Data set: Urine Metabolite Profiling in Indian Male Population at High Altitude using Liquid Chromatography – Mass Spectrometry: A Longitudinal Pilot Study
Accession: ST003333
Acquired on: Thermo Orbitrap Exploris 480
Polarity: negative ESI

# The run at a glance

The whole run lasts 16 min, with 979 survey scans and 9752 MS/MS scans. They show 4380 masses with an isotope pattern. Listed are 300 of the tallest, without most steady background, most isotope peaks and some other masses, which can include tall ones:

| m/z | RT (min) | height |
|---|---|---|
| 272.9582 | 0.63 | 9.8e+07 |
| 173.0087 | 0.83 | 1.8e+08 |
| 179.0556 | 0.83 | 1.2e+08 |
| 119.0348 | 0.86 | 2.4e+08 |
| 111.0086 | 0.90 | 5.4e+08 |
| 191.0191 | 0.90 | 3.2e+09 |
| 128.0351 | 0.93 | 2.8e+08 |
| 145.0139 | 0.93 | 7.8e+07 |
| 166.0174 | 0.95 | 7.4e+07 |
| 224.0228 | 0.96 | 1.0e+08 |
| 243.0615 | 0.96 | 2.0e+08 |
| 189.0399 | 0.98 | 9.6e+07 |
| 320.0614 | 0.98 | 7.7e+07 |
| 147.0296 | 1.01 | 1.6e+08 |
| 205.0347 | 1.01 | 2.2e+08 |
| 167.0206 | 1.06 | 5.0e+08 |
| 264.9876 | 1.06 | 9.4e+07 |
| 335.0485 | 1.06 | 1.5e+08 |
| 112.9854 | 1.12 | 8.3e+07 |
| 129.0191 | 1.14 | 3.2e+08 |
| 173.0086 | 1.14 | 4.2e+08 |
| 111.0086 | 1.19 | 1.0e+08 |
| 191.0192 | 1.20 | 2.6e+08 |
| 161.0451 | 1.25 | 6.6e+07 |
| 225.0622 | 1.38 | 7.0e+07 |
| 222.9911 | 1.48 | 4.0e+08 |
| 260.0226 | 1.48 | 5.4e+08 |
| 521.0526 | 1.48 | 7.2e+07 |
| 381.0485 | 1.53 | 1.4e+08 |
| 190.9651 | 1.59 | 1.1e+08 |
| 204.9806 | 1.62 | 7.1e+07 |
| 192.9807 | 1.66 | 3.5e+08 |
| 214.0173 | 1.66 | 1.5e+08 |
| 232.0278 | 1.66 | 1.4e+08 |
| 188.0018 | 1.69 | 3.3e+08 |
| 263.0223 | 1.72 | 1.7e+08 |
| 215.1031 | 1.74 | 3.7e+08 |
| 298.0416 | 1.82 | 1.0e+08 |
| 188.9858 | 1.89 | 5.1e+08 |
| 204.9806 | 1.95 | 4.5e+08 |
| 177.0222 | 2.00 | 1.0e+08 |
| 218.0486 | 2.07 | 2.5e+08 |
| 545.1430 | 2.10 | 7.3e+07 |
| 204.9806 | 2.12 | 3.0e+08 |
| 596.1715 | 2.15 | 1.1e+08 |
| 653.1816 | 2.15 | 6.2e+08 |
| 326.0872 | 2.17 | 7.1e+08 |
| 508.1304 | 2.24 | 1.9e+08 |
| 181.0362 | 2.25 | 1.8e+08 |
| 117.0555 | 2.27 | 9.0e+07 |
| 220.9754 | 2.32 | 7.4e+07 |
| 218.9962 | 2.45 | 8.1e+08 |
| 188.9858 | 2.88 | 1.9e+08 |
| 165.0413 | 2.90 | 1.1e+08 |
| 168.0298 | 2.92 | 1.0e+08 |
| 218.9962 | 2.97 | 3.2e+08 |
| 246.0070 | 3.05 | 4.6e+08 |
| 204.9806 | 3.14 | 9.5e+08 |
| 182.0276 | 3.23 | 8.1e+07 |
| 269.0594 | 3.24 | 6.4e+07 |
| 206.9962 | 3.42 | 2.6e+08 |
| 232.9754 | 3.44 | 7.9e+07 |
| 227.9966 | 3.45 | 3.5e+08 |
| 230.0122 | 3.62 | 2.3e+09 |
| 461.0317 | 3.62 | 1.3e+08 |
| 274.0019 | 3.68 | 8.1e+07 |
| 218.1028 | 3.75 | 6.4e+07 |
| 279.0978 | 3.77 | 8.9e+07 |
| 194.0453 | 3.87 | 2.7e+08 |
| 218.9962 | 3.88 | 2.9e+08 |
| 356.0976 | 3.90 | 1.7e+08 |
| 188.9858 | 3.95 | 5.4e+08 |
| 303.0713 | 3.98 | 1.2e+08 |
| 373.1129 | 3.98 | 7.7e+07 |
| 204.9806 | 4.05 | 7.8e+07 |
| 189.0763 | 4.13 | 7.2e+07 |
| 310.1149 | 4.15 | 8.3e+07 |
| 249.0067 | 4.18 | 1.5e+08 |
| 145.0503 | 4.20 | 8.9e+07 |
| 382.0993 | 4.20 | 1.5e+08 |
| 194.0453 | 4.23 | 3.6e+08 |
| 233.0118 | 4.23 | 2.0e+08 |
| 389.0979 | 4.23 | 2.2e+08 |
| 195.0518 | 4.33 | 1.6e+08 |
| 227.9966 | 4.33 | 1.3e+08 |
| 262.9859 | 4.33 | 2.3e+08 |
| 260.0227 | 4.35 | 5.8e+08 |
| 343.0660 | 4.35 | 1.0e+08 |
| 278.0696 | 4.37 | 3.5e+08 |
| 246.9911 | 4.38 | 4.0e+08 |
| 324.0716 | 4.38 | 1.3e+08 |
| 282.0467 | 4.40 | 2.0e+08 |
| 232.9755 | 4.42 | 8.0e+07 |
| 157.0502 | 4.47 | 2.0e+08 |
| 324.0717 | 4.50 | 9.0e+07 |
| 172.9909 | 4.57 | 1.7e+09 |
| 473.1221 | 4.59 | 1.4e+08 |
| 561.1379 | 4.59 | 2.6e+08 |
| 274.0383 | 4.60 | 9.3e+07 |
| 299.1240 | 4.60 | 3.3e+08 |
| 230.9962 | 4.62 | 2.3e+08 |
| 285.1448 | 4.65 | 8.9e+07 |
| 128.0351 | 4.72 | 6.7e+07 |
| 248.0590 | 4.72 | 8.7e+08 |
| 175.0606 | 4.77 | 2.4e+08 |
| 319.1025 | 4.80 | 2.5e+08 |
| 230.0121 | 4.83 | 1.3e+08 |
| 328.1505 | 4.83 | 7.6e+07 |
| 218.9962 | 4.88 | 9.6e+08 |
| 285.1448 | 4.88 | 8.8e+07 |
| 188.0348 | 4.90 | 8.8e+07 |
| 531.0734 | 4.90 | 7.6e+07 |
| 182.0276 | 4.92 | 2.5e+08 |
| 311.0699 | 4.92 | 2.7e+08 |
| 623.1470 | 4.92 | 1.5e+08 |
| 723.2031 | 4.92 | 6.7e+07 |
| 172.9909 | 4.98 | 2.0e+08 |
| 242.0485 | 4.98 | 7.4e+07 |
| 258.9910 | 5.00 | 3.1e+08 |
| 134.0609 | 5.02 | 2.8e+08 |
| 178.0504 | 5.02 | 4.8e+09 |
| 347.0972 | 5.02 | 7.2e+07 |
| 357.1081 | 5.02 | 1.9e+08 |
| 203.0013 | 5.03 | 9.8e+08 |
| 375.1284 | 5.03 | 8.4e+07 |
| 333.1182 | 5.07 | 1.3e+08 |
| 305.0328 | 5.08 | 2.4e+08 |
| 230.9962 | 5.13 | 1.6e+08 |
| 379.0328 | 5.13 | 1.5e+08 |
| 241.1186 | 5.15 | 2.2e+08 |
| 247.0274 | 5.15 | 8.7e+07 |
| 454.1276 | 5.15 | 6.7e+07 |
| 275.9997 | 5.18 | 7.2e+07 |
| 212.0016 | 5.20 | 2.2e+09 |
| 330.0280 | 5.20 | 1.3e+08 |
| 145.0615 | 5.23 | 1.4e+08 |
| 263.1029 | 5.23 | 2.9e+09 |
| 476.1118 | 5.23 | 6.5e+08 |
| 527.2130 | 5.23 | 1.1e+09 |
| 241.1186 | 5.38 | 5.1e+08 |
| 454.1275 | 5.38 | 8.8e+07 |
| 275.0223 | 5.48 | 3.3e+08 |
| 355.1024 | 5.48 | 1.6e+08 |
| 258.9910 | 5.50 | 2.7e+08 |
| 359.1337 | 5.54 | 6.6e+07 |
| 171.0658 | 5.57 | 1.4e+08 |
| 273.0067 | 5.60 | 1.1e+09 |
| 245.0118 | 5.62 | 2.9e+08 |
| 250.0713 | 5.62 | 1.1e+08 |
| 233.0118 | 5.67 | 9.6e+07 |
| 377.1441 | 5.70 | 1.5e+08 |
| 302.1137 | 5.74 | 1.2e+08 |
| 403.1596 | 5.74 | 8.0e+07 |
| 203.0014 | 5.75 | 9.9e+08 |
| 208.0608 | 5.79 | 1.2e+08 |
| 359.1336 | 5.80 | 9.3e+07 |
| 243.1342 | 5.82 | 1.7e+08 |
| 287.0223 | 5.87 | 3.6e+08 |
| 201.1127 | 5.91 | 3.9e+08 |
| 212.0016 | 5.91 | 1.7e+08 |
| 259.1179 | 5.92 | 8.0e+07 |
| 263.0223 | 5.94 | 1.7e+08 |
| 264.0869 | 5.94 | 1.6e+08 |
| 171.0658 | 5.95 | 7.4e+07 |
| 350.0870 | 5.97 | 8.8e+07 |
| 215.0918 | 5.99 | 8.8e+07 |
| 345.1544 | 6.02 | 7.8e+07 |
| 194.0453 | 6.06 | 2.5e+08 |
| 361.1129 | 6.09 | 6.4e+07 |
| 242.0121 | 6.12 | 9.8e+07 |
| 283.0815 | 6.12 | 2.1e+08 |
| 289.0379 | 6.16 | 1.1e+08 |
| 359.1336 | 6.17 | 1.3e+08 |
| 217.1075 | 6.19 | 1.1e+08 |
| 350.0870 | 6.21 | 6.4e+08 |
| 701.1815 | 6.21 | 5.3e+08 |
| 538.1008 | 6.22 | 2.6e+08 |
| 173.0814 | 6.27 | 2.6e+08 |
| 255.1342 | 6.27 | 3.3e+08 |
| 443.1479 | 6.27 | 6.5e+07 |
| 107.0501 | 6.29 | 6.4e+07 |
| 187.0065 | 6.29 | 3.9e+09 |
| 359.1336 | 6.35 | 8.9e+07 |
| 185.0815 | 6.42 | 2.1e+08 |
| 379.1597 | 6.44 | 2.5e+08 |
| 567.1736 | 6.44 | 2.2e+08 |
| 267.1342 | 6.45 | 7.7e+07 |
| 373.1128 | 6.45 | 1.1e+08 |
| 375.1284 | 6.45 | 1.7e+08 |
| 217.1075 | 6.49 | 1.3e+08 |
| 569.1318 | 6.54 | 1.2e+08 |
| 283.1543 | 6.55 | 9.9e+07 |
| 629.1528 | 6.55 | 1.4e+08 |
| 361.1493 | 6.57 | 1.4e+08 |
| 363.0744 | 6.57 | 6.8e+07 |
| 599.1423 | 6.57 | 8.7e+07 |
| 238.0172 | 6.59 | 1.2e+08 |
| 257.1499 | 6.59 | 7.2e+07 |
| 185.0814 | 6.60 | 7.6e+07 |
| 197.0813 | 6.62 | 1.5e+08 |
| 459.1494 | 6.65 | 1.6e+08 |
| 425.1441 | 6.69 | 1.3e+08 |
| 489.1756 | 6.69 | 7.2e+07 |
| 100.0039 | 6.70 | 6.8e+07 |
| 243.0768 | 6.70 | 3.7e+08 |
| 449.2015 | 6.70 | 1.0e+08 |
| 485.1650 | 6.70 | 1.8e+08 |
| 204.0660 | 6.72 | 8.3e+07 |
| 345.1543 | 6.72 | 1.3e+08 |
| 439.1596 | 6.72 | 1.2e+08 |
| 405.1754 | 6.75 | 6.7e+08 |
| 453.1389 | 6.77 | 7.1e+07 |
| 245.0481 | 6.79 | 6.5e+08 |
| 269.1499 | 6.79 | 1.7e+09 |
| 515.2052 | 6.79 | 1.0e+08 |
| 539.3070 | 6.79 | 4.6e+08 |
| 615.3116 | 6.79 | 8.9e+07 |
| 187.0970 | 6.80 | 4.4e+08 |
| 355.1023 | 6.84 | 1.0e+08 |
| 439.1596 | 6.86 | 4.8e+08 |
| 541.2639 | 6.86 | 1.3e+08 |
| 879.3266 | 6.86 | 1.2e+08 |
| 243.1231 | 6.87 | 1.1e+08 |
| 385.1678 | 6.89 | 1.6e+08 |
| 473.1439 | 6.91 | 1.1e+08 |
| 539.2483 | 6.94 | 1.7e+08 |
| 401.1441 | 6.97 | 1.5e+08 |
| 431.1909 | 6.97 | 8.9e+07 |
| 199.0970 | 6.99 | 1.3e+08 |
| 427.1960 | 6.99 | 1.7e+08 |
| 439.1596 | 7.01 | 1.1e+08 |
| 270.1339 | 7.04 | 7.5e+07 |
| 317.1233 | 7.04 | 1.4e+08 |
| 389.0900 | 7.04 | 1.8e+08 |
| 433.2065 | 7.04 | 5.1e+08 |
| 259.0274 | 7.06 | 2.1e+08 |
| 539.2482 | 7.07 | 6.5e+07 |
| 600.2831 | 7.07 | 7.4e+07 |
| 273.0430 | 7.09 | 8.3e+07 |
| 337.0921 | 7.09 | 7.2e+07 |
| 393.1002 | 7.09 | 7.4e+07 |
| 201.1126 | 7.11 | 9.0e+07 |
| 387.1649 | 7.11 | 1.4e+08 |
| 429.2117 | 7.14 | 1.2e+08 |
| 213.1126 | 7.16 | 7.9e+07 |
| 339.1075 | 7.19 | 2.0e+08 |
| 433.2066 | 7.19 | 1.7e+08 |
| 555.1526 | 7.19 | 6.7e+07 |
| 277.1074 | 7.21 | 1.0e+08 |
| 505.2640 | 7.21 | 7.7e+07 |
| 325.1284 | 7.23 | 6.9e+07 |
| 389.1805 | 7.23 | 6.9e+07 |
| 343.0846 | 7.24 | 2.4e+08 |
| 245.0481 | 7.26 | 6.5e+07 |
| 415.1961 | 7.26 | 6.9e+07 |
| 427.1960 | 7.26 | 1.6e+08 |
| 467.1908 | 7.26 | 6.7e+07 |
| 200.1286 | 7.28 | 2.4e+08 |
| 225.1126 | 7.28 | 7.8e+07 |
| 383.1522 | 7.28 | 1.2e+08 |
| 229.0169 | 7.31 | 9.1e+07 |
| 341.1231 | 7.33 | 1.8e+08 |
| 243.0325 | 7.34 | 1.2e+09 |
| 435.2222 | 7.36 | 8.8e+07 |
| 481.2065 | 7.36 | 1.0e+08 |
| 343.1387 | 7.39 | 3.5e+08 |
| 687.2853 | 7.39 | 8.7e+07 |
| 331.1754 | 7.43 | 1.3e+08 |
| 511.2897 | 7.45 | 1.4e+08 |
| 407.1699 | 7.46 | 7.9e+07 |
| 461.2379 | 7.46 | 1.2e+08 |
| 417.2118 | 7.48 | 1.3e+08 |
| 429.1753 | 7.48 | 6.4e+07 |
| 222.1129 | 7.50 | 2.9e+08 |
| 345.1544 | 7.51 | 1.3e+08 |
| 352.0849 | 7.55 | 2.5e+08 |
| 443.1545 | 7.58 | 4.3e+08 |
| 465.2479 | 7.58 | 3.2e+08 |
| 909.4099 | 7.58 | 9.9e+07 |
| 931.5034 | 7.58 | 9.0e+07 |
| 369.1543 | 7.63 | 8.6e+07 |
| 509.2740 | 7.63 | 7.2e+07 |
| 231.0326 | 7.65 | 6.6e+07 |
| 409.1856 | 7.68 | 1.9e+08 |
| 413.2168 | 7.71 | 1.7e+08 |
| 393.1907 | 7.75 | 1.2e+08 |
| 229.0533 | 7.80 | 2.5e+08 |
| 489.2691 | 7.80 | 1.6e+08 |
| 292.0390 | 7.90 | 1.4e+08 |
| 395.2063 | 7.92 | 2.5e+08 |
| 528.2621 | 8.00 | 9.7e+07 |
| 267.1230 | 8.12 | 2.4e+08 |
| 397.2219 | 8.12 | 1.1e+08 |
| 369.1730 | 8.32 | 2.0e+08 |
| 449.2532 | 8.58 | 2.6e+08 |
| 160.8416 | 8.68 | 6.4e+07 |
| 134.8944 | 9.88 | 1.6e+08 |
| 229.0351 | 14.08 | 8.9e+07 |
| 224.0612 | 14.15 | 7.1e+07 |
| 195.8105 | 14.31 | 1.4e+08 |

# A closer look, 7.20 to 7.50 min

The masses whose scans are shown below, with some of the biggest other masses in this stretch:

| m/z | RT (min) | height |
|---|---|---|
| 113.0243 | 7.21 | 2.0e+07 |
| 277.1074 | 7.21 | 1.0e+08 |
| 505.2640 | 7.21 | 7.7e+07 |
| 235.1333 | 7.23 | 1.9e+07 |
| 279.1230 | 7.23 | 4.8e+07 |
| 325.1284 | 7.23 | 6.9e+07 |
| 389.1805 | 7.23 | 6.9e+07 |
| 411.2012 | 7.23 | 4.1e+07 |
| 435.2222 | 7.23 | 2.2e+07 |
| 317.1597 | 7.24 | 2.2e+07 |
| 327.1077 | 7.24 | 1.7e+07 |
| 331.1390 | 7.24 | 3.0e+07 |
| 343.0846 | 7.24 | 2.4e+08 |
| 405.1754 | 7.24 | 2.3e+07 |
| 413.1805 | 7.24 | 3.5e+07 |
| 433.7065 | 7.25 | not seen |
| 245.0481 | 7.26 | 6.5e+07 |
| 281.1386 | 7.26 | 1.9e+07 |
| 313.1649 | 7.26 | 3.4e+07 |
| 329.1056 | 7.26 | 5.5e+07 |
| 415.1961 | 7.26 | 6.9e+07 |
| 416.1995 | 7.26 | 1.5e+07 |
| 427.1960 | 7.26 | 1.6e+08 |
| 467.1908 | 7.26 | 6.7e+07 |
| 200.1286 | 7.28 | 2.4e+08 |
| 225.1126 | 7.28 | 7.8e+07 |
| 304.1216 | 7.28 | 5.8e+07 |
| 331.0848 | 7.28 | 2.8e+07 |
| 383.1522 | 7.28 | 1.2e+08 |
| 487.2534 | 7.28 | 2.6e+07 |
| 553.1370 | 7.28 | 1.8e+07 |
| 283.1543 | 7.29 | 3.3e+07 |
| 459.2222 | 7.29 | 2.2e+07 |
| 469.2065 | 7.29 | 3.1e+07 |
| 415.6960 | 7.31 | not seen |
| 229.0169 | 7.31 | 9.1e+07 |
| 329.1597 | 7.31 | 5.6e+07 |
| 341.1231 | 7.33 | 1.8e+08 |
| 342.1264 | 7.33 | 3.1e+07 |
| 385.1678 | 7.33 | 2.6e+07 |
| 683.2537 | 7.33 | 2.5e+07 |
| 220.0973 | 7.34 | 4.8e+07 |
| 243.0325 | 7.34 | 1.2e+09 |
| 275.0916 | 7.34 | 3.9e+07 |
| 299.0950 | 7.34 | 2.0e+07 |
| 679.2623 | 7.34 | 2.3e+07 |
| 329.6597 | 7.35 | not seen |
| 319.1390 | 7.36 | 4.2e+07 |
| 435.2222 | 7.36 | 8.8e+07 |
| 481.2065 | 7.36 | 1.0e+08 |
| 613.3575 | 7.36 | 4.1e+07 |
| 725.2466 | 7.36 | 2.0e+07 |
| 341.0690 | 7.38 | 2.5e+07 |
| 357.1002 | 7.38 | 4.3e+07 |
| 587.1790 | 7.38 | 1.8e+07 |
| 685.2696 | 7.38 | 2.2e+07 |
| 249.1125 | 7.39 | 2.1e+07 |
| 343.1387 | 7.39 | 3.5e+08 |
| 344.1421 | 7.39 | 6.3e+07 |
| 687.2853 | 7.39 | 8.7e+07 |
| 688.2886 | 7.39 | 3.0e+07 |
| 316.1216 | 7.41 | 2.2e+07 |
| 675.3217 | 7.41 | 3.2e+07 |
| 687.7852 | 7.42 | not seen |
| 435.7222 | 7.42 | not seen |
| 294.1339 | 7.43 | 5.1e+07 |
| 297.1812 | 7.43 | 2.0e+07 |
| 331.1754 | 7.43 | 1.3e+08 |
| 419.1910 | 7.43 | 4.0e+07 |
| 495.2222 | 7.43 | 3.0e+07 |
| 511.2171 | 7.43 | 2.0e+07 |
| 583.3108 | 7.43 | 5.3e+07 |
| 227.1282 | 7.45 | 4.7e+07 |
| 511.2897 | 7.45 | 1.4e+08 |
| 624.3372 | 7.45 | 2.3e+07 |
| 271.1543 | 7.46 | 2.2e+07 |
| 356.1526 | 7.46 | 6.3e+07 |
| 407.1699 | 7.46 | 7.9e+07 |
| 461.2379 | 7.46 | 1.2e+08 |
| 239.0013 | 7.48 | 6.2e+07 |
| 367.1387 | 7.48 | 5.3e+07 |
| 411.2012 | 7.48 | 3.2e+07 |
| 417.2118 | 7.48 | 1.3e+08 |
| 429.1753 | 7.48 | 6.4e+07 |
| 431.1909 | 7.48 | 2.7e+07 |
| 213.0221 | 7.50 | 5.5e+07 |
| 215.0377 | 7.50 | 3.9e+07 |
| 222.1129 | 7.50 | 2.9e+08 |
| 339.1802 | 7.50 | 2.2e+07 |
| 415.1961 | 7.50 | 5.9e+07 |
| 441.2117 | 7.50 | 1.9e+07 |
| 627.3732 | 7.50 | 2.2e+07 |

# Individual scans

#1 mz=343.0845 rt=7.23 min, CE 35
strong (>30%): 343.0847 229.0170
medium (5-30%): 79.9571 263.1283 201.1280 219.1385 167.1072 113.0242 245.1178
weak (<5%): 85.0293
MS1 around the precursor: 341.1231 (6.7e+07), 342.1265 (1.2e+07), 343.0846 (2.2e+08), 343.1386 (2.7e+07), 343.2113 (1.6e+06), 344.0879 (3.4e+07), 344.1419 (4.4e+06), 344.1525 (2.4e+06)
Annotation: Likely formula C15H20O7S ([M-H]-, ion C15H19O7S-).
Peaks: 85.0293 C4H5O2- | 113.0242 C5H5O3- | 167.1072 C10H15O2- | 201.1280 C14H17O- | 219.1385 C14H19O2- | 229.0170 C9H9O5S- | 245.1178 C15H17O3- (H2O4S lost) | 263.1283 C15H19O4- (SO3 lost) | 343.0847 C15H19O7S- (precursor)
Possible structures for C15H20O7S [M-H]- (probability): gamma-CEHC sulfate, Cc1c(OS(=O)(=O)O)cc2c(c1C)OC(C)(CCC(=O)O)CC2, p=15% | something else, p=85%

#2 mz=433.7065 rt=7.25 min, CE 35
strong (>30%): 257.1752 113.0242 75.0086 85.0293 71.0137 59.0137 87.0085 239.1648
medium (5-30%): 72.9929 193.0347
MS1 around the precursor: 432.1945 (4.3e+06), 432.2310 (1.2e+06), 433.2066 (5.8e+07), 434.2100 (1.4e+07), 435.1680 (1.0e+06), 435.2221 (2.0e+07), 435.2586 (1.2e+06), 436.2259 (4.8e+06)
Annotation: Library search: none. No confident formula. Small ions: 113.0242 C5H5O3-, 87.0085 C3H3O3-, 85.0293 C4H5O2-, 75.0086 C2H3O3-, 72.9929 C2HO3-, 71.0137 C3H3O2-, 59.0137 C2H3O2-.

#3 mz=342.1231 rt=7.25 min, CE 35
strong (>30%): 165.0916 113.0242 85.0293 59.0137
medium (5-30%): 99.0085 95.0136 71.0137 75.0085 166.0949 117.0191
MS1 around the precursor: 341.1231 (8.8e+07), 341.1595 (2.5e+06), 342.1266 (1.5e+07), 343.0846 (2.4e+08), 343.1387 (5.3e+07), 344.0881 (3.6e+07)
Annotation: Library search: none. No confident formula. Small ions: 165.0916 C10H13O2-, 117.0191 C4H5O4-, 113.0242 C5H5O3-, 99.0085 C4H3O3-, 95.0136 C5H3O2-, 85.0293 C4H5O2-, 75.0085 C2H3O3-, 71.0137 C3H3O2-, 59.0137 C2H3O2-.

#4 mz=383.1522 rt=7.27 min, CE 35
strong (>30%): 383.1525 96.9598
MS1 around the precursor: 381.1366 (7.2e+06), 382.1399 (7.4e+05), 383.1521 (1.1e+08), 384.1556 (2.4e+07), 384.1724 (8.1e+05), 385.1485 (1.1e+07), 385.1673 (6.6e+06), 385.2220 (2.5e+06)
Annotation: Likely formula C19H28O6S ([M-H]-, ion C19H27O6S-).
Peaks: 96.9598 HO4S- | 383.1525 C19H27O6S- (precursor)
Possible structures for C19H28O6S [M-H]- (probability): 3beta-sulfooxy-16alpha-hydroxy-androst-5-en-17-one, CC12CCC3C(CC=C4CC(OS(=O)(=O)O)CCC43C)C1CC(O)C2=O, p=22% | CC12CCC3C(C(O)C=C4CC(OS(=O)(=O)O)CCC43C)C1CCC2=O, p=6% | 11-ketoetiocholanolone sulfate, CC12CC(=O)C3C(CCC4CC(OS(=O)(=O)O)CCC43C)C1CCC2=O, p=5% | 19-hydroxy-17-oxoandrost-5-en-3-yl sulfuric acid, CC12CCC3C(CC=C4CC(OS(=O)(=O)O)CCC43CO)C1CCC2=O, p=4% | CC12CCC3C(CC=C4CC(O)(OS(=O)(=O)O)CCC43C)C1CCC2=O, p=4% | something else, p=59%

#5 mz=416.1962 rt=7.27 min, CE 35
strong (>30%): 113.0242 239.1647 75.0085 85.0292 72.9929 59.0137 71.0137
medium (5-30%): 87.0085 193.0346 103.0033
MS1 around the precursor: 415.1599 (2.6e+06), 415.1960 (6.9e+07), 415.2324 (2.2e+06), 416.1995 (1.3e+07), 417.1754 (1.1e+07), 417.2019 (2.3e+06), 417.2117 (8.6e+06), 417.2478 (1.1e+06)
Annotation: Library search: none. Candidate ion formulas, none certain: C16H36NO7P2-, score 0.32. Small ions: 113.0242 C5H5O3-, 103.0033 C3H3O4-, 87.0085 C3H3O3-, 85.0292 C4H5O2-, 75.0085 C2H3O3-, 72.9929 C2HO3-, 71.0137 C3H3O2-, 59.0137 C2H3O2-.

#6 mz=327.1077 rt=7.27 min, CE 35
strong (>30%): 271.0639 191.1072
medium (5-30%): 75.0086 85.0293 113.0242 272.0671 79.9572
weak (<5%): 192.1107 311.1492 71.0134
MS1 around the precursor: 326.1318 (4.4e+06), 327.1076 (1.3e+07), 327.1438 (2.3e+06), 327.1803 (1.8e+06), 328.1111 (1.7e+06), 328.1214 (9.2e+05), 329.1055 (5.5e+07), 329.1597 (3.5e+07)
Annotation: Likely formula C15H20O8 ([M-H]-, ion C15H19O8-).

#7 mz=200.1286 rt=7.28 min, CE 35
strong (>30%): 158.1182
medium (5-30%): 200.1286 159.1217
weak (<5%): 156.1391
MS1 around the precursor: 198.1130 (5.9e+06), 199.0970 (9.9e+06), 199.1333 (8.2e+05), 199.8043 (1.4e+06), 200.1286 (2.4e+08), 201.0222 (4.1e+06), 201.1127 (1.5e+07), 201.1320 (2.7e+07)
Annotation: Likely formula C10H19NO3 ([M-H]-, ion C10H18NO3-).
Peaks: 158.1182 C8H16NO2- (C2H2O lost) | 200.1286 C10H18NO3- (precursor)
Possible structures for C10H19NO3 [M-H]- (probability): N-Acetylaminooctanoic acid, CCCCCCC(NC(C)=O)C(=O)O, p=43% | 2-acetamido-6-methylheptanoic acid, CC(=O)NC(CCCC(C)C)C(=O)O, p=5% | 2-acetamido-5,5-dimethylhexanoic acid, CC(=O)NC(CCC(C)(C)C)C(=O)O, p=4% | something else, p=48%

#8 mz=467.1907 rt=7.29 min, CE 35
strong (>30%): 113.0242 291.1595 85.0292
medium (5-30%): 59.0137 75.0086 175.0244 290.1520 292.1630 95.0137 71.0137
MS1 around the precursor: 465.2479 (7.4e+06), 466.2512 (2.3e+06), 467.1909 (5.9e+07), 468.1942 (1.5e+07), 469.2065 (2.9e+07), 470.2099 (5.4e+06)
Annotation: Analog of alpha-CEHC glucuronide (Cc1c(C)c2c(c(C)c1OC1OC(C(=O)O)C(O)C(O)C1O)CCC(C)(CCC(=O)O)O2); mass difference +14.0157, +CH2. That gives C23H32O10 ([M-H]-). Treat the relationship as a lead only.
Peaks: 59.0137 C2H3O2- | 71.0137 C3H3O2- | 75.0086 C2H3O3- | 85.0292 C4H5O2- | 95.0137 C5H3O2- | 113.0242 C5H5O3- | 175.0244 C6H7O6- | 290.1520 C17H22O4-• | 291.1595 C17H23O4-

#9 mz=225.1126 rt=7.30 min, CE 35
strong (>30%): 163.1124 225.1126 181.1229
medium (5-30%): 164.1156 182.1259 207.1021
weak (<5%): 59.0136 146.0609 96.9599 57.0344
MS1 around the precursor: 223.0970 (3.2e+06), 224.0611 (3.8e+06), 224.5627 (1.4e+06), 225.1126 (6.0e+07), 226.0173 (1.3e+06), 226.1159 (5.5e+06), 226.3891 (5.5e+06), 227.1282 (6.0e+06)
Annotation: Tentatively the lipid FA 12:3;O2 (C12H18O4, [M-H]-).
Peaks: 163.1124 C11H15O- (CH2O3 lost) | 181.1229 C11H17O2- (CO2 lost) | 207.1021 C12H15O3- (H2O lost) | 225.1126 C12H17O4- (precursor)

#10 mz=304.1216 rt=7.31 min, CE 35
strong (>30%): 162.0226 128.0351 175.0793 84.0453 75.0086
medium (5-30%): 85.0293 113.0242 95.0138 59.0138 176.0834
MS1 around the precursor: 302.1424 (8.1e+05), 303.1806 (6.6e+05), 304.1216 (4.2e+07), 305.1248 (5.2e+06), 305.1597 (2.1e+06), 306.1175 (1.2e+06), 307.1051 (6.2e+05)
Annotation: Ion formula C13H22NO5S-; adduct and structure open.
Peaks: 59.0138 C2H3O2- | 75.0086 C2H3O3- | 84.0453 C4H6NO- | 85.0293 C4H5O2- | 95.0138 C5H3O2- | 113.0242 C5H5O3- | 128.0351 C5H6NO3- | 162.0226 C5H8NO3S- | 175.0793 C8H15O2S-

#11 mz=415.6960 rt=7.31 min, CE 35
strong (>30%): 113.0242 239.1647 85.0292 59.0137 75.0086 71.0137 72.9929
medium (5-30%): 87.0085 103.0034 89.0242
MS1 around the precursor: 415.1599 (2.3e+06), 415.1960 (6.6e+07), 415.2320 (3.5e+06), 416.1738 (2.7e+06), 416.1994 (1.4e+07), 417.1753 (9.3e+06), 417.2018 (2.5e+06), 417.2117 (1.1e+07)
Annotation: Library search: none. No confident formula. Small ions: 113.0242 C5H5O3-, 103.0034 C3H3O4-, 89.0242 C3H5O3-, 87.0085 C3H3O3-, 85.0292 C4H5O2-, 75.0086 C2H3O3-, 72.9929 C2HO3-, 71.0137 C3H3O2-, 59.0137 C2H3O2-.

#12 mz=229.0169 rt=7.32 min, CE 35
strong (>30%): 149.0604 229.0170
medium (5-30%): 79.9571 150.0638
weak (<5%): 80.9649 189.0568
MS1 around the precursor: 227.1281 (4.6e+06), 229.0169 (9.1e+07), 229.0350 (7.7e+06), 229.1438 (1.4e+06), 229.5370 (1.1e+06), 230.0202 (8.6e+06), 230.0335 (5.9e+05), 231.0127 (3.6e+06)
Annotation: Ion formula C9H9O5S-; adduct and structure open.
Peaks: 149.0604 C9H9O2- (SO3 lost) | 229.0170 C9H9O5S- (precursor)

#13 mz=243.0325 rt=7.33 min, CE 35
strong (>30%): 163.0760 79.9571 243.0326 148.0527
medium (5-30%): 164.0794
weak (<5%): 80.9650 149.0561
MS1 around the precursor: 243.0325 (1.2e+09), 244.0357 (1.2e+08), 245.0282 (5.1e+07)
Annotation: Likely formula C10H12O5S ([M-H]-, ion C10H11O5S-).
Peaks: 148.0527 C9H8O2-• | 163.0760 C10H11O2- (SO3 lost) | 243.0326 C10H11O5S- (precursor)
Possible structures for C10H12O5S [M-H]- (probability): eugenol sulfate, C=CCc1ccc(OS(=O)(=O)O)c(OC)c1, p=37% | something else, p=63%

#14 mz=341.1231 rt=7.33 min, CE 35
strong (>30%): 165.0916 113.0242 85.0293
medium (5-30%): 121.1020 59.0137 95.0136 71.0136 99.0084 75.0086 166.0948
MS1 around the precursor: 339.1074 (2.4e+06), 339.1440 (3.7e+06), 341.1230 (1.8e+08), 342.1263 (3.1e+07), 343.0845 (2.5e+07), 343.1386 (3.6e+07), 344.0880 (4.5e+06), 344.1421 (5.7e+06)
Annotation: Likely formula C16H22O8 ([M-H]-, ion C16H21O8-).
Peaks: 59.0137 C2H3O2- | 71.0136 C3H3O2- | 75.0086 C2H3O3- | 85.0293 C4H5O2- | 95.0136 C5H3O2- | 99.0084 C4H3O3- | 113.0242 C5H5O3- | 121.1020 C9H13- | 165.0916 C10H13O2-

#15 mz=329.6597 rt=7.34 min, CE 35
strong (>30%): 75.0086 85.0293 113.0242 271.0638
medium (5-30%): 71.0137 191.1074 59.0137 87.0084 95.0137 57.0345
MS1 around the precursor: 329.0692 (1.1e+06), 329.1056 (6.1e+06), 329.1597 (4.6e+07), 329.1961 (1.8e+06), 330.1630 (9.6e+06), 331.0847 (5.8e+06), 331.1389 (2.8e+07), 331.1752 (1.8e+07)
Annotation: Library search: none. No confident formula. Small ions: 113.0242 C5H5O3-, 95.0137 C5H3O2-, 87.0084 C3H3O3-, 85.0293 C4H5O2-, 75.0086 C2H3O3-, 71.0137 C3H3O2-, 59.0137 C2H3O2-, 57.0345 C3H5O-.

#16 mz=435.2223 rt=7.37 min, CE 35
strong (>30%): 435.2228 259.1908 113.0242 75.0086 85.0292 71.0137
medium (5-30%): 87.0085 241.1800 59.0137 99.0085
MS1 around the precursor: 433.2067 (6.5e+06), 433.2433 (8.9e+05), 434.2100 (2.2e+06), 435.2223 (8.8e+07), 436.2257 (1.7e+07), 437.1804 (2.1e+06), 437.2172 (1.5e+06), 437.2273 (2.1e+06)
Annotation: Likely formula C20H36O10 ([M-H]-, ion C20H35O10-). Likely class: Fatty Acyls.
Peaks: 59.0137 C2H3O2- | 71.0137 C3H3O2- | 75.0086 C2H3O3- | 85.0292 C4H5O2- | 87.0085 C3H3O3- | 99.0085 C4H3O3- | 113.0242 C5H5O3- | 241.1800 C14H25O3- | 259.1908 C14H27O4- | 435.2228 C20H35O10- (precursor)

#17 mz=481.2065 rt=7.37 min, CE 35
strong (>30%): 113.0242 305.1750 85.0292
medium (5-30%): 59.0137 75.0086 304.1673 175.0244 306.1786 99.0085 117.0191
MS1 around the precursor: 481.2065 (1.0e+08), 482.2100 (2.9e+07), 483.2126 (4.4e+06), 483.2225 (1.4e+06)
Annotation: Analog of estriol 3-glucuronide (CC12CCC3c4ccc(OC5OC(C(=O)O)C(O)C(O)C5O)cc4CCC3C1CC(O)C2O); mass difference +18.0106, +H2O. Ion formula C24H33O10-. Suggests water added: a hydrated form, or a less dehydrated ion of the same compound. Treat the relationship as a lead only.
Peaks: 59.0137 C2H3O2- | 75.0086 C2H3O3- | 85.0292 C4H5O2- | 99.0085 C4H3O3- | 113.0242 C5H5O3- | 117.0191 C4H5O4- | 175.0244 C6H7O6- | 305.1750 C18H25O4-

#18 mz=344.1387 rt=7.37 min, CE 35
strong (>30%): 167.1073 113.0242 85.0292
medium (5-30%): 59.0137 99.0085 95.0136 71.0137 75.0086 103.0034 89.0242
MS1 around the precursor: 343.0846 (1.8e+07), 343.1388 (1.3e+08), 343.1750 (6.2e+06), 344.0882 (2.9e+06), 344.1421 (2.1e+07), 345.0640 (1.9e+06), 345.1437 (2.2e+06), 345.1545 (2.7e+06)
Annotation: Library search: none. Candidate ion formulas, none certain: C12H28NO6P2-, score 0.28. Small ions: 167.1073 C10H15O2-, 113.0242 C5H5O3-, 103.0034 C3H3O4-, 99.0085 C4H3O3-, 95.0136 C5H3O2-, 89.0242 C3H5O3-, 85.0292 C4H5O2-, 75.0086 C2H3O3-, 71.0137 C3H3O2-, 59.0137 C2H3O2-.

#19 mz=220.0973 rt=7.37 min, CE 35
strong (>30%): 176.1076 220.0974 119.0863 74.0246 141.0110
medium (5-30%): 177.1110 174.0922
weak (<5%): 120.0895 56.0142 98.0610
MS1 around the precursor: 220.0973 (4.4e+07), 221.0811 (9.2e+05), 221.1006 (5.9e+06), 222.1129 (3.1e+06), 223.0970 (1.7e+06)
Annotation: Ion formula C12H14NO3-; adduct and structure open.
Peaks: 74.0246 C2H4NO2- | 119.0863 C9H11- | 174.0922 C11H12NO- (CH2O2 lost) | 176.1076 C11H14NO- (CO2 lost) | 220.0974 C12H14NO3- (precursor)

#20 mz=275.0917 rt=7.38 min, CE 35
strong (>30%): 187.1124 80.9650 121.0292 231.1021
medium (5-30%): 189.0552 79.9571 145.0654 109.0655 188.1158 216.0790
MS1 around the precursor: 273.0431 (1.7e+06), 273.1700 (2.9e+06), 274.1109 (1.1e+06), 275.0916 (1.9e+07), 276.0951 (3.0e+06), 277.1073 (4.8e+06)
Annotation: Likely formula C15H16O5 ([M-H]-, ion C15H15O5-).
Peaks: 109.0655 C7H9O- | 121.0292 C7H5O2- | 145.0654 C10H9O- | 187.1124 C13H15O- (C2O4 lost) | 189.0552 C11H9O3- (C4H6O2 lost) | 231.1021 C14H15O3- (CO2 lost)

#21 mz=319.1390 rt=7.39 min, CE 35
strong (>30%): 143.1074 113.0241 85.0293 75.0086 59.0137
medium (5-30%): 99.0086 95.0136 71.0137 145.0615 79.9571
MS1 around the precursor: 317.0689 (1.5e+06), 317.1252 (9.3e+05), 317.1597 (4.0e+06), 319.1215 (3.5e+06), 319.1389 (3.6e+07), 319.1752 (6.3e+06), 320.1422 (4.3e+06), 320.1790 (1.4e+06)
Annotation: Likely formula C14H24O8 ([M-H]-, ion C14H23O8-).
Peaks: 59.0137 C2H3O2- | 71.0137 C3H3O2- | 75.0086 C2H3O3- | 85.0293 C4H5O2- | 95.0136 C5H3O2- | 99.0086 C4H3O3- | 113.0241 C5H5O3- | 143.1074 C8H15O2-

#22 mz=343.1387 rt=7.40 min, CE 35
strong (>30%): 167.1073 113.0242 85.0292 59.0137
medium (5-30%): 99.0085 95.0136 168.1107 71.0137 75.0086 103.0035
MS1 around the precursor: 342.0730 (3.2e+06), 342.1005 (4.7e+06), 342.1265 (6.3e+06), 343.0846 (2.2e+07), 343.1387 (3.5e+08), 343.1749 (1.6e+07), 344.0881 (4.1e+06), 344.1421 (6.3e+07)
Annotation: Likely formula C16H24O8 ([M-H]-, ion C16H23O8-).
Peaks: 59.0137 C2H3O2- | 71.0137 C3H3O2- | 75.0086 C2H3O3- | 85.0292 C4H5O2- | 95.0136 C5H3O2- | 99.0085 C4H3O3- | 103.0035 C3H3O4- | 113.0242 C5H5O3- | 167.1073 C10H15O2-

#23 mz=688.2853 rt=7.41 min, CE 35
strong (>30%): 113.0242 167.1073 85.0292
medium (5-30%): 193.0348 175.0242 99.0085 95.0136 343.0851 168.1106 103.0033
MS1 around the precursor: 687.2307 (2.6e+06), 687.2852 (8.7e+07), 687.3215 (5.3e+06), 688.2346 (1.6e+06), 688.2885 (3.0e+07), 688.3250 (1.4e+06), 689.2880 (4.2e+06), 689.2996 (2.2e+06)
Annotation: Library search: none. Candidate ion formulas, none certain: C24H50NO21-, score 0.41. Small ions: 167.1073 C10H15O2-, 113.0242 C5H5O3-, 103.0033 C3H3O4-, 99.0085 C4H3O3-, 95.0136 C5H3O2-, 85.0292 C4H5O2-.

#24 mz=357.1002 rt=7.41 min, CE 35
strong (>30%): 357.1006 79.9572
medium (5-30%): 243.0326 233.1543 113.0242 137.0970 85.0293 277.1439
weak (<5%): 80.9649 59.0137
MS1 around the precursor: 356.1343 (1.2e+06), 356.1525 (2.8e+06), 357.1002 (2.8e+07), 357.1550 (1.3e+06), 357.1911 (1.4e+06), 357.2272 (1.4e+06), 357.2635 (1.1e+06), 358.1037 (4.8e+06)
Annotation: [M-H]- of C16H22O7S; best candidate, uncertain: Cc1c(C)c2c(c(C)c1OS(=O)(=O)O)CCC(C)(CCC(=O)O)O2.
Peaks: 59.0137 C2H3O2- | 80.9649 HO3S- | 85.0293 C4H5O2- | 113.0242 C5H5O3- | 137.0970 C9H13O- | 233.1543 C15H21O2- | 243.0326 C10H11O5S- | 277.1439 C16H21O4- (SO3 lost) | 357.1006 C16H21O7S- (precursor)
Possible structures for C16H22O7S [M-H]- (probability): Cc1c(C)c2c(c(C)c1OS(=O)(=O)O)CCC(C)(CCC(=O)O)O2, p=64% | Cc1c(C)c(OS(=O)(=O)O)c(C)c(CCC2(C)CCC(=O)O2)c1O, p=9% | something else, p=27%

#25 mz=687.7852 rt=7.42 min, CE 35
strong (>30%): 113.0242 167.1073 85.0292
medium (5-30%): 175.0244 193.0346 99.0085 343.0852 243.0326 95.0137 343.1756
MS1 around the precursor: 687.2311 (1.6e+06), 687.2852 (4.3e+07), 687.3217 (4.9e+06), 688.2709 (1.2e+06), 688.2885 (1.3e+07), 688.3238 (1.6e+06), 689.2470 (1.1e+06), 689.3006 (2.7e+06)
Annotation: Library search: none. No confident formula. Small ions: 167.1073 C10H15O2-, 113.0242 C5H5O3-, 99.0085 C4H3O3-, 95.0137 C5H3O2-, 85.0292 C4H5O2-.

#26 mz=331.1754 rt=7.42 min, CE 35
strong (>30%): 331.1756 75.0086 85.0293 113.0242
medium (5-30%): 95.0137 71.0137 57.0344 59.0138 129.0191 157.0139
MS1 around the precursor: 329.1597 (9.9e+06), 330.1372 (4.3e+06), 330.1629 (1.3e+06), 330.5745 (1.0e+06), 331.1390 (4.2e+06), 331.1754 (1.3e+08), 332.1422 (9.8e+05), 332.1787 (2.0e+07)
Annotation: Likely formula C16H28O7 ([M-H]-, ion C16H27O7-).
Peaks: 57.0344 C3H5O- | 59.0138 C2H3O2- | 71.0137 C3H3O2- | 75.0086 C2H3O3- | 85.0293 C4H5O2- | 95.0137 C5H3O2- | 113.0242 C5H5O3- | 129.0191 C5H5O4- | 157.0139 C6H5O5- | 331.1756 C16H27O7- (precursor)
Possible structures for C16H28O7 [M-H]- (probability): CC1CCC(C(C)C)C(OC2OC(C(=O)O)C(O)C(O)C2O)C1, p=35% | something else, p=65%

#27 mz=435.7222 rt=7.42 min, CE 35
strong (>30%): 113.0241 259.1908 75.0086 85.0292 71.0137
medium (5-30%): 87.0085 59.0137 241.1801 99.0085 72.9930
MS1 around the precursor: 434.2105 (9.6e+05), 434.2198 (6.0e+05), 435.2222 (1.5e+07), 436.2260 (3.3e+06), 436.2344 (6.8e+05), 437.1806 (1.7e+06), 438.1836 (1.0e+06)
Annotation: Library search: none. No confident formula. Small ions: 113.0241 C5H5O3-, 99.0085 C4H3O3-, 87.0085 C3H3O3-, 85.0292 C4H5O2-, 75.0086 C2H3O3-, 72.9930 C2HO3-, 71.0137 C3H3O2-, 59.0137 C2H3O2-.

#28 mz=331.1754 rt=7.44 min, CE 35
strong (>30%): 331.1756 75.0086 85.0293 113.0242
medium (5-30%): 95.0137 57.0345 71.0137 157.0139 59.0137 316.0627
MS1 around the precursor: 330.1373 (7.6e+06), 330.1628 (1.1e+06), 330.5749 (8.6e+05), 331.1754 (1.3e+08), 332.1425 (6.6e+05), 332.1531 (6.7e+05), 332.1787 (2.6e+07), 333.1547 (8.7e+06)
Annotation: Likely formula C16H28O7 ([M-H]-, ion C16H27O7-).
Peaks: 57.0345 C3H5O- | 59.0137 C2H3O2- | 71.0137 C3H3O2- | 75.0086 C2H3O3- | 85.0293 C4H5O2- | 95.0137 C5H3O2- | 113.0242 C5H5O3- | 157.0139 C6H5O5- | 331.1756 C16H27O7- (precursor)
Possible structures for C16H28O7 [M-H]- (probability): CC1CCC(C(C)C)C(OC2OC(C(=O)O)C(O)C(O)C2O)C1, p=35% | something else, p=65%

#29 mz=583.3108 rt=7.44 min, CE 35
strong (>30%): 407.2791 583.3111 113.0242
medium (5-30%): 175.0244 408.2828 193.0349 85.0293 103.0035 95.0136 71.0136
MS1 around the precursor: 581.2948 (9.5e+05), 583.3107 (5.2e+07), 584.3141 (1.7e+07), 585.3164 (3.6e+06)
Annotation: Ion formula C30H47O11-; adduct and structure open.
Peaks: 71.0136 C3H3O2- | 85.0293 C4H5O2- | 95.0136 C5H3O2- | 103.0035 C3H3O4- | 113.0242 C5H5O3- | 175.0244 C6H7O6- | 193.0349 C6H9O7- | 407.2791 C24H39O5- | 583.3111 C30H47O11- (precursor)

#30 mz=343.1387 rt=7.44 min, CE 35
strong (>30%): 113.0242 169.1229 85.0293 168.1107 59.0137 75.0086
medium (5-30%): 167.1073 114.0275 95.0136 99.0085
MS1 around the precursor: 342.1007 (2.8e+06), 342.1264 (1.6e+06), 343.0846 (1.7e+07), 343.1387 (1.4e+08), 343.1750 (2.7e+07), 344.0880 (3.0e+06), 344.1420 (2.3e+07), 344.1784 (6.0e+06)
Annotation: Likely formula C16H24O8 ([M-H]-, ion C16H23O8-).
Peaks: 59.0137 C2H3O2- | 75.0086 C2H3O3- | 85.0293 C4H5O2- | 95.0136 C5H3O2- | 99.0085 C4H3O3- | 113.0242 C5H5O3- | 167.1073 C10H15O2- | 169.1229 C10H17O2-

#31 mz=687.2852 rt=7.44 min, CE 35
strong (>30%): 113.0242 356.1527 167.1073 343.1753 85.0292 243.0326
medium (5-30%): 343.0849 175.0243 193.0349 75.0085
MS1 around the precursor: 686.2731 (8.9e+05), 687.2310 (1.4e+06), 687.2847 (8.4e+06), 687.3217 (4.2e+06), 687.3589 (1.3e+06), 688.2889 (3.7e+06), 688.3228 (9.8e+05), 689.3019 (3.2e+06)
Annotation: Comes out with scan 22, and the two masses fit one molecule, C16H24O8, as [M-H]- there and [2M-H]- here. So this ion is probably C32H47O16-.
Peaks: 75.0085 C2H3O3- | 85.0292 C4H5O2- | 113.0242 C5H5O3- | 167.1073 C10H15O2- | 175.0243 C6H7O6- | 193.0349 C6H9O7- | 343.1753 C17H27O7-

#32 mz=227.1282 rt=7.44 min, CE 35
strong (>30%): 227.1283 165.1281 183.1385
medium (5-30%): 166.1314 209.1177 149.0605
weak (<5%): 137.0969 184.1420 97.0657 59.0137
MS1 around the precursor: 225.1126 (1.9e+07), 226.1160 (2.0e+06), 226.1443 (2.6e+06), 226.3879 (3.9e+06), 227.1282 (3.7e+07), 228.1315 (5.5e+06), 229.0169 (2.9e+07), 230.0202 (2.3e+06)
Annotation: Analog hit: Undecanedioic acid | O=C(O)CCCCCCCCCC(=O)O | [M-H]- | delta +12.0000 | +C. Ion C12H19O4-, neutral C12H20O4. Treat the relationship as a lead only.
Peaks: 97.0657 C6H9O- | 137.0969 C9H13O- (C3H6O3 lost) | 165.1281 C11H17O- (CH2O3 lost) | 183.1385 C11H19O2- (CO2 lost) | 209.1177 C12H17O3- (H2O lost) | 227.1283 C12H19O4- (precursor)

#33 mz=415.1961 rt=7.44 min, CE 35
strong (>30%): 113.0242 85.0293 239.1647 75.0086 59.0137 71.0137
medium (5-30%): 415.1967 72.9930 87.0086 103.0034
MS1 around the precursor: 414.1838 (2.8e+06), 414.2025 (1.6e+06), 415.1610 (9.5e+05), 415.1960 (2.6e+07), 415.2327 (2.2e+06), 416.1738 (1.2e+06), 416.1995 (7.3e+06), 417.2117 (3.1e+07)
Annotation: Likely formula C20H32O9 ([M-H]-, ion C20H31O9-).
Peaks: 59.0137 C2H3O2- | 71.0137 C3H3O2- | 72.9930 C2HO3- | 75.0086 C2H3O3- | 85.0293 C4H5O2- | 87.0086 C3H3O3- | 103.0034 C3H3O4- | 113.0242 C5H5O3- | 239.1647 C14H23O3- | 415.1967 C20H31O9- (precursor)

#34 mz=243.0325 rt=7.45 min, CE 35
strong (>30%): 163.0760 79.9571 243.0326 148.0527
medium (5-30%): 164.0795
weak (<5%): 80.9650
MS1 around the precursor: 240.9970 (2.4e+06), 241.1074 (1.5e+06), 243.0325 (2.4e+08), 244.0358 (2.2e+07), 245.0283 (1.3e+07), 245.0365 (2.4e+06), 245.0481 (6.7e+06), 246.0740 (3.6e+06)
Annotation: Ion formula C10H11O5S-; adduct and structure open. Likely class: Organic sulfuric acids and derivatives.
Peaks: 148.0527 C9H8O2-• | 163.0760 C10H11O2- (SO3 lost) | 243.0326 C10H11O5S- (precursor)

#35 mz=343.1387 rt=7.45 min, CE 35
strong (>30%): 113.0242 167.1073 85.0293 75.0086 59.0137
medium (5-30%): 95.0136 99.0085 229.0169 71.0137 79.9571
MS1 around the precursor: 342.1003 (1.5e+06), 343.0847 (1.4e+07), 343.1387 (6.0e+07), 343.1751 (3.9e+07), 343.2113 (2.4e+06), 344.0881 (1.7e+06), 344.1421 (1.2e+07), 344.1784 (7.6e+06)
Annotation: Likely formula C16H24O8 ([M-H]-, ion C16H23O8-).
Peaks: 59.0137 C2H3O2- | 71.0137 C3H3O2- | 75.0086 C2H3O3- | 85.0293 C4H5O2- | 95.0136 C5H3O2- | 99.0085 C4H3O3- | 113.0242 C5H5O3- | 167.1073 C10H15O2-

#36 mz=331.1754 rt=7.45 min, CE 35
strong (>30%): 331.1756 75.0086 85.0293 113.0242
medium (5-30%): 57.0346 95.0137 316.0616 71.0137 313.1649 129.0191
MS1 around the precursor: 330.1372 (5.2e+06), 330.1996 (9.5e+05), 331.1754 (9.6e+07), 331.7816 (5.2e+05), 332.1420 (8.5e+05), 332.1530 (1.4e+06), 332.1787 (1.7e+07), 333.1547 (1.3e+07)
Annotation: Likely formula C16H28O7 ([M-H]-, ion C16H27O7-).
Peaks: 57.0346 C3H5O- | 71.0137 C3H3O2- | 75.0086 C2H3O3- | 85.0293 C4H5O2- | 95.0137 C5H3O2- | 113.0242 C5H5O3- | 129.0191 C5H5O4- | 313.1649 C16H25O6- (H2O lost) | 331.1756 C16H27O7- (precursor)
Possible structures for C16H28O7 [M-H]- (probability): CC1CCC(C(C)C)C(OC2OC(C(=O)O)C(O)C(O)C2O)C1, p=35% | something else, p=65%

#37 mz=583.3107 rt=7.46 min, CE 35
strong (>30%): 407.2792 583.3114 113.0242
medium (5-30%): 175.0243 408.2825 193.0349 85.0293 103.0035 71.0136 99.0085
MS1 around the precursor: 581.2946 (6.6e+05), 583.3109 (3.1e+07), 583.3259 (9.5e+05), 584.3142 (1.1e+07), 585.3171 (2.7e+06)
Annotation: Ion formula C30H47O11-; adduct and structure open.
Peaks: 71.0136 C3H3O2- | 85.0293 C4H5O2- | 99.0085 C4H3O3- | 103.0035 C3H3O4- | 113.0242 C5H5O3- | 175.0243 C6H7O6- | 193.0349 C6H9O7- | 407.2792 C24H39O5- | 583.3114 C30H47O11- (precursor)

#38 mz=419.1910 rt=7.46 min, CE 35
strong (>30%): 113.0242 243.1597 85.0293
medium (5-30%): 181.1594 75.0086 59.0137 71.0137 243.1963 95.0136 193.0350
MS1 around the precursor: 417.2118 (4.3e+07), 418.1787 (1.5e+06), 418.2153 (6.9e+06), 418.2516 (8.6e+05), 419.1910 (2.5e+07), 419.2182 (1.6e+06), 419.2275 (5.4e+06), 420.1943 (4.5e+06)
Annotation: Likely formula C19H32O10 ([M-H]-, ion C19H31O10-).
Peaks: 59.0137 C2H3O2- | 71.0137 C3H3O2- | 75.0086 C2H3O3- | 85.0293 C4H5O2- | 95.0136 C5H3O2- | 113.0242 C5H5O3- | 181.1594 C12H21O- | 193.0350 C6H9O7- | 243.1597 C13H23O4- | 243.1963 C14H27O3-

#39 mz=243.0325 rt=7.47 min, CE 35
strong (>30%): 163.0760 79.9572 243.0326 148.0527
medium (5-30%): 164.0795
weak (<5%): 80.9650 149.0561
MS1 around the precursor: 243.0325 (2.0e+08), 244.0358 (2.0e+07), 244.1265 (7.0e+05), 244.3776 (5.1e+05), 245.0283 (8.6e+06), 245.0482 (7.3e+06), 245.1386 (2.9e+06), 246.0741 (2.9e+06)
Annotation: Ion formula C10H11O5S-; adduct and structure open. Likely class: Organic sulfuric acids and derivatives.
Peaks: 148.0527 C9H8O2-• | 163.0760 C10H11O2- (SO3 lost) | 243.0326 C10H11O5S- (precursor)

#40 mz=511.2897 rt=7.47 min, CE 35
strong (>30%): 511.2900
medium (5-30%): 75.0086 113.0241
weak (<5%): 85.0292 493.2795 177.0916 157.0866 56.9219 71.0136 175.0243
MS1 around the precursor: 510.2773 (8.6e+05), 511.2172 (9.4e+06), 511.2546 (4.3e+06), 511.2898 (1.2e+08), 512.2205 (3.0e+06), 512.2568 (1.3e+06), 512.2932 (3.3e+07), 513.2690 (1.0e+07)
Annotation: Likely formula C27H44O9 ([M-H]-, ion C27H43O9-). Likely class: Steroids and steroid derivatives.
Peaks: 71.0136 C3H3O2- | 75.0086 C2H3O3- | 85.0292 C4H5O2- | 113.0241 C5H5O3- | 157.0866 C8H13O3- | 175.0243 C6H7O6- | 177.0916 C11H13O2- | 493.2795 C27H41O8- (H2O lost) | 511.2900 C27H43O9- (precursor)
Possible structures for C27H44O9 [M-H]- (probability): CC12CCC(O)CC1CCC1C2CCC2(C)C(C(CO)OC3OC(C(=O)O)C(O)C(O)C3O)CCC12, p=18% | Pregnanetriol 3a-O-b-glucuronide, CC(O)C1(O)CCC2C3CCC4CC(OC5OC(C(=O)O)C(O)C(O)C5O)CCC4(C)C3CCC21C, p=9% | CC(O)C1CCC2C3CC(OC4OC(C(=O)O)C(O)C(O)C4O)C4CC(O)CCC4(C)C3CCC12C, p=7% | CC(O)C1CCC2C3CC(O)C4CC(OC5OC(C(=O)O)C(O)C(O)C5O)CCC4(C)C3CCC12C, p=6% | CC(OC1OC(C(=O)O)C(O)C(O)C1O)C1CCC2C3CC(O)C4CC(O)CCC4(C)C3CCC12C, p=3% | something else, p=57%

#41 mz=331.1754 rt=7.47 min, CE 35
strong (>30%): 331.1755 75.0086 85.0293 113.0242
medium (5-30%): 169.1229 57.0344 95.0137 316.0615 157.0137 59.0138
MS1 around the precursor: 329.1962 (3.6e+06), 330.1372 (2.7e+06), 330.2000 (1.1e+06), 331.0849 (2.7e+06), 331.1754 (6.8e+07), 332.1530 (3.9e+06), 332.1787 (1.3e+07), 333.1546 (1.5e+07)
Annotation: Ion formula C16H27O7-; adduct and structure open.
Peaks: 57.0344 C3H5O- | 59.0138 C2H3O2- | 75.0086 C2H3O3- | 85.0293 C4H5O2- | 95.0137 C5H3O2- | 113.0242 C5H5O3- | 157.0137 C6H5O5- | 169.1229 C10H17O2- | 331.1755 C16H27O7- (precursor)

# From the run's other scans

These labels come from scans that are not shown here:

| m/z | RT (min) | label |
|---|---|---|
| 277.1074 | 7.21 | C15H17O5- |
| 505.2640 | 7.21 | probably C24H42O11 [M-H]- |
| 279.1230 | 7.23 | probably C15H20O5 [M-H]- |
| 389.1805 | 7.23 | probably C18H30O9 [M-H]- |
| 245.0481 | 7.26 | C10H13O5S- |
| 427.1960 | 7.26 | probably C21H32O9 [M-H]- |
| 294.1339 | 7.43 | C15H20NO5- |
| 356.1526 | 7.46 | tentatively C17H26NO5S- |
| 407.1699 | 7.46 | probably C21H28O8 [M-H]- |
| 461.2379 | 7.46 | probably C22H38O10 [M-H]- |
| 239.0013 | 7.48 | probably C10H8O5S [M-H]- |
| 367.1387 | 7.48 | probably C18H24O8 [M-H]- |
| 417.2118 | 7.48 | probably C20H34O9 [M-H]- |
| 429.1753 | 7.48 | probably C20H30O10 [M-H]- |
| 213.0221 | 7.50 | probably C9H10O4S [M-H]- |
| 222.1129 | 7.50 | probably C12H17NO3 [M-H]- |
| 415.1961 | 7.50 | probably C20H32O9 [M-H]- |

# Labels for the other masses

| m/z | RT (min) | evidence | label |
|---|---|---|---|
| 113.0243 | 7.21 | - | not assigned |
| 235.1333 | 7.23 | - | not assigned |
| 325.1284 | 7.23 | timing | probably [M+HCOO]- of the molecule that gives 279.1230 (C15H20O5) |
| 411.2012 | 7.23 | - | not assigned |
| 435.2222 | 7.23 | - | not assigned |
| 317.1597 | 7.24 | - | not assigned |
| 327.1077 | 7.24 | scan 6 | probably C15H20O8 [M-H]- |
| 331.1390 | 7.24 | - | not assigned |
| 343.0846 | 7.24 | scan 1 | probably C15H20O7S [M-H]- |
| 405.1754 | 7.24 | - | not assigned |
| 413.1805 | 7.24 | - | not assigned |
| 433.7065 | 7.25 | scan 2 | not assigned |
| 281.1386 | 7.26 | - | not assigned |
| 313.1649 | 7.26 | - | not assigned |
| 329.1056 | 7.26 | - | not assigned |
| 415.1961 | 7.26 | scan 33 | probably C20H32O9 [M-H]- |
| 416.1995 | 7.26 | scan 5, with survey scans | probably an isotope peak of 415.1961 |
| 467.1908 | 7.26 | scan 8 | probably C23H32O10 [M-H]- |
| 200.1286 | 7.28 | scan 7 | probably C10H19NO3 [M-H]- |
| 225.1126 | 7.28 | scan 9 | tentatively FA 12:3;O2, C12H18O4 [M-H]- |
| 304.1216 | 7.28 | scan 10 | C13H22NO5S- |
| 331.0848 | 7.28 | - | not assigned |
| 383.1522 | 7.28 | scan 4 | probably C19H28O6S [M-H]- |
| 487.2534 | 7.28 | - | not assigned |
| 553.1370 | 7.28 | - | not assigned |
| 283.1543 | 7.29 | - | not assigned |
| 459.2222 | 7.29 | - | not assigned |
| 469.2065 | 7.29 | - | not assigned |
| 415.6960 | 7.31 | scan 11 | not assigned |
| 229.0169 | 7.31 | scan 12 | C9H9O5S- |
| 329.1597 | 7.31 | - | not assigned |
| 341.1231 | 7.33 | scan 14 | probably C16H22O8 [M-H]- |
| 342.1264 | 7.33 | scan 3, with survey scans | probably an isotope peak of 341.1231 |
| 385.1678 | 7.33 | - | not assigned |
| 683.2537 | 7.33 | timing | probably [2M-H]- of the molecule that gives 341.1231 (C16H22O8) |
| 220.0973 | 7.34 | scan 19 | C12H14NO3- |
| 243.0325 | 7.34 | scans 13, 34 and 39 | probably C10H12O5S [M-H]- |
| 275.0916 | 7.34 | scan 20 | probably C15H16O5 [M-H]- |
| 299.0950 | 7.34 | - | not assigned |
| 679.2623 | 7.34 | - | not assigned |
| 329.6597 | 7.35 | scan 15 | not assigned |
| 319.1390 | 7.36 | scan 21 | probably C14H24O8 [M-H]- |
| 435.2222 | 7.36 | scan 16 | probably C20H36O10 [M-H]- |
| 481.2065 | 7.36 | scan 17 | C24H33O10- |
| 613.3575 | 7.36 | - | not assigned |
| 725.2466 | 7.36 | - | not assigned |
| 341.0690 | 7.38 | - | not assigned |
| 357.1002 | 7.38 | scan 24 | tentatively Cc1c(C)c2c(c(C)c1OS(=O)(=O)O)CCC(C)(CCC(=O)O)O2, C16H22O7S [M-H]- |
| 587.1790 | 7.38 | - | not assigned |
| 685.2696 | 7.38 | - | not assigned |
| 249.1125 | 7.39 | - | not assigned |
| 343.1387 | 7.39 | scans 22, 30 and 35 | probably C16H24O8 [M-H]- |
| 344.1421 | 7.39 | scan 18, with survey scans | probably an isotope peak of 343.1387 |
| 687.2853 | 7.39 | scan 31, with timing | probably [2M-H]- of the molecule that gives 343.1387 (C16H24O8) |
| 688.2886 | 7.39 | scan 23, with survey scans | probably an isotope peak of 687.2853 |
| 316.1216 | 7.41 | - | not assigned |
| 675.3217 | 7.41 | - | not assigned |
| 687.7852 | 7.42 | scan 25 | not assigned |
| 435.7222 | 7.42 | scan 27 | not assigned |
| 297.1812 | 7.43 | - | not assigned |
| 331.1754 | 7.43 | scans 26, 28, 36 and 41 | probably C16H28O7 [M-H]- |
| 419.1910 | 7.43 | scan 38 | probably C19H32O10 [M-H]- |
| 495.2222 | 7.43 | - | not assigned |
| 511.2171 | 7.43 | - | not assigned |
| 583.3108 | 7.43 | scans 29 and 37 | C30H47O11- |
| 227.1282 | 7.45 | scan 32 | probably C12H20O4 [M-H]- |
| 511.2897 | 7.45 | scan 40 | probably C27H44O9 [M-H]- |
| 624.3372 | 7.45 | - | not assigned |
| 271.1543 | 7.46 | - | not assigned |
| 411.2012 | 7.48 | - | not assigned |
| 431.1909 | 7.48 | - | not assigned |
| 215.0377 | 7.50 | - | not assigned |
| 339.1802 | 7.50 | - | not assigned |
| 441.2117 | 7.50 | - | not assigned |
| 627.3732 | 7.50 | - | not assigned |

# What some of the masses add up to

- At 7.23 min, 2 masses probably come from one molecule, C15H20O5: 279.1230 [M-H]- and 325.1284 [M+HCOO]-.
- At 7.33 min, 2 masses probably come from one molecule, C16H22O8: 341.1231 [M-H]- and 683.2537 [2M-H]-.
- At 7.39 min, 2 masses probably come from one molecule, C16H24O8: 343.1387 [M-H]- and 687.2853 [2M-H]-.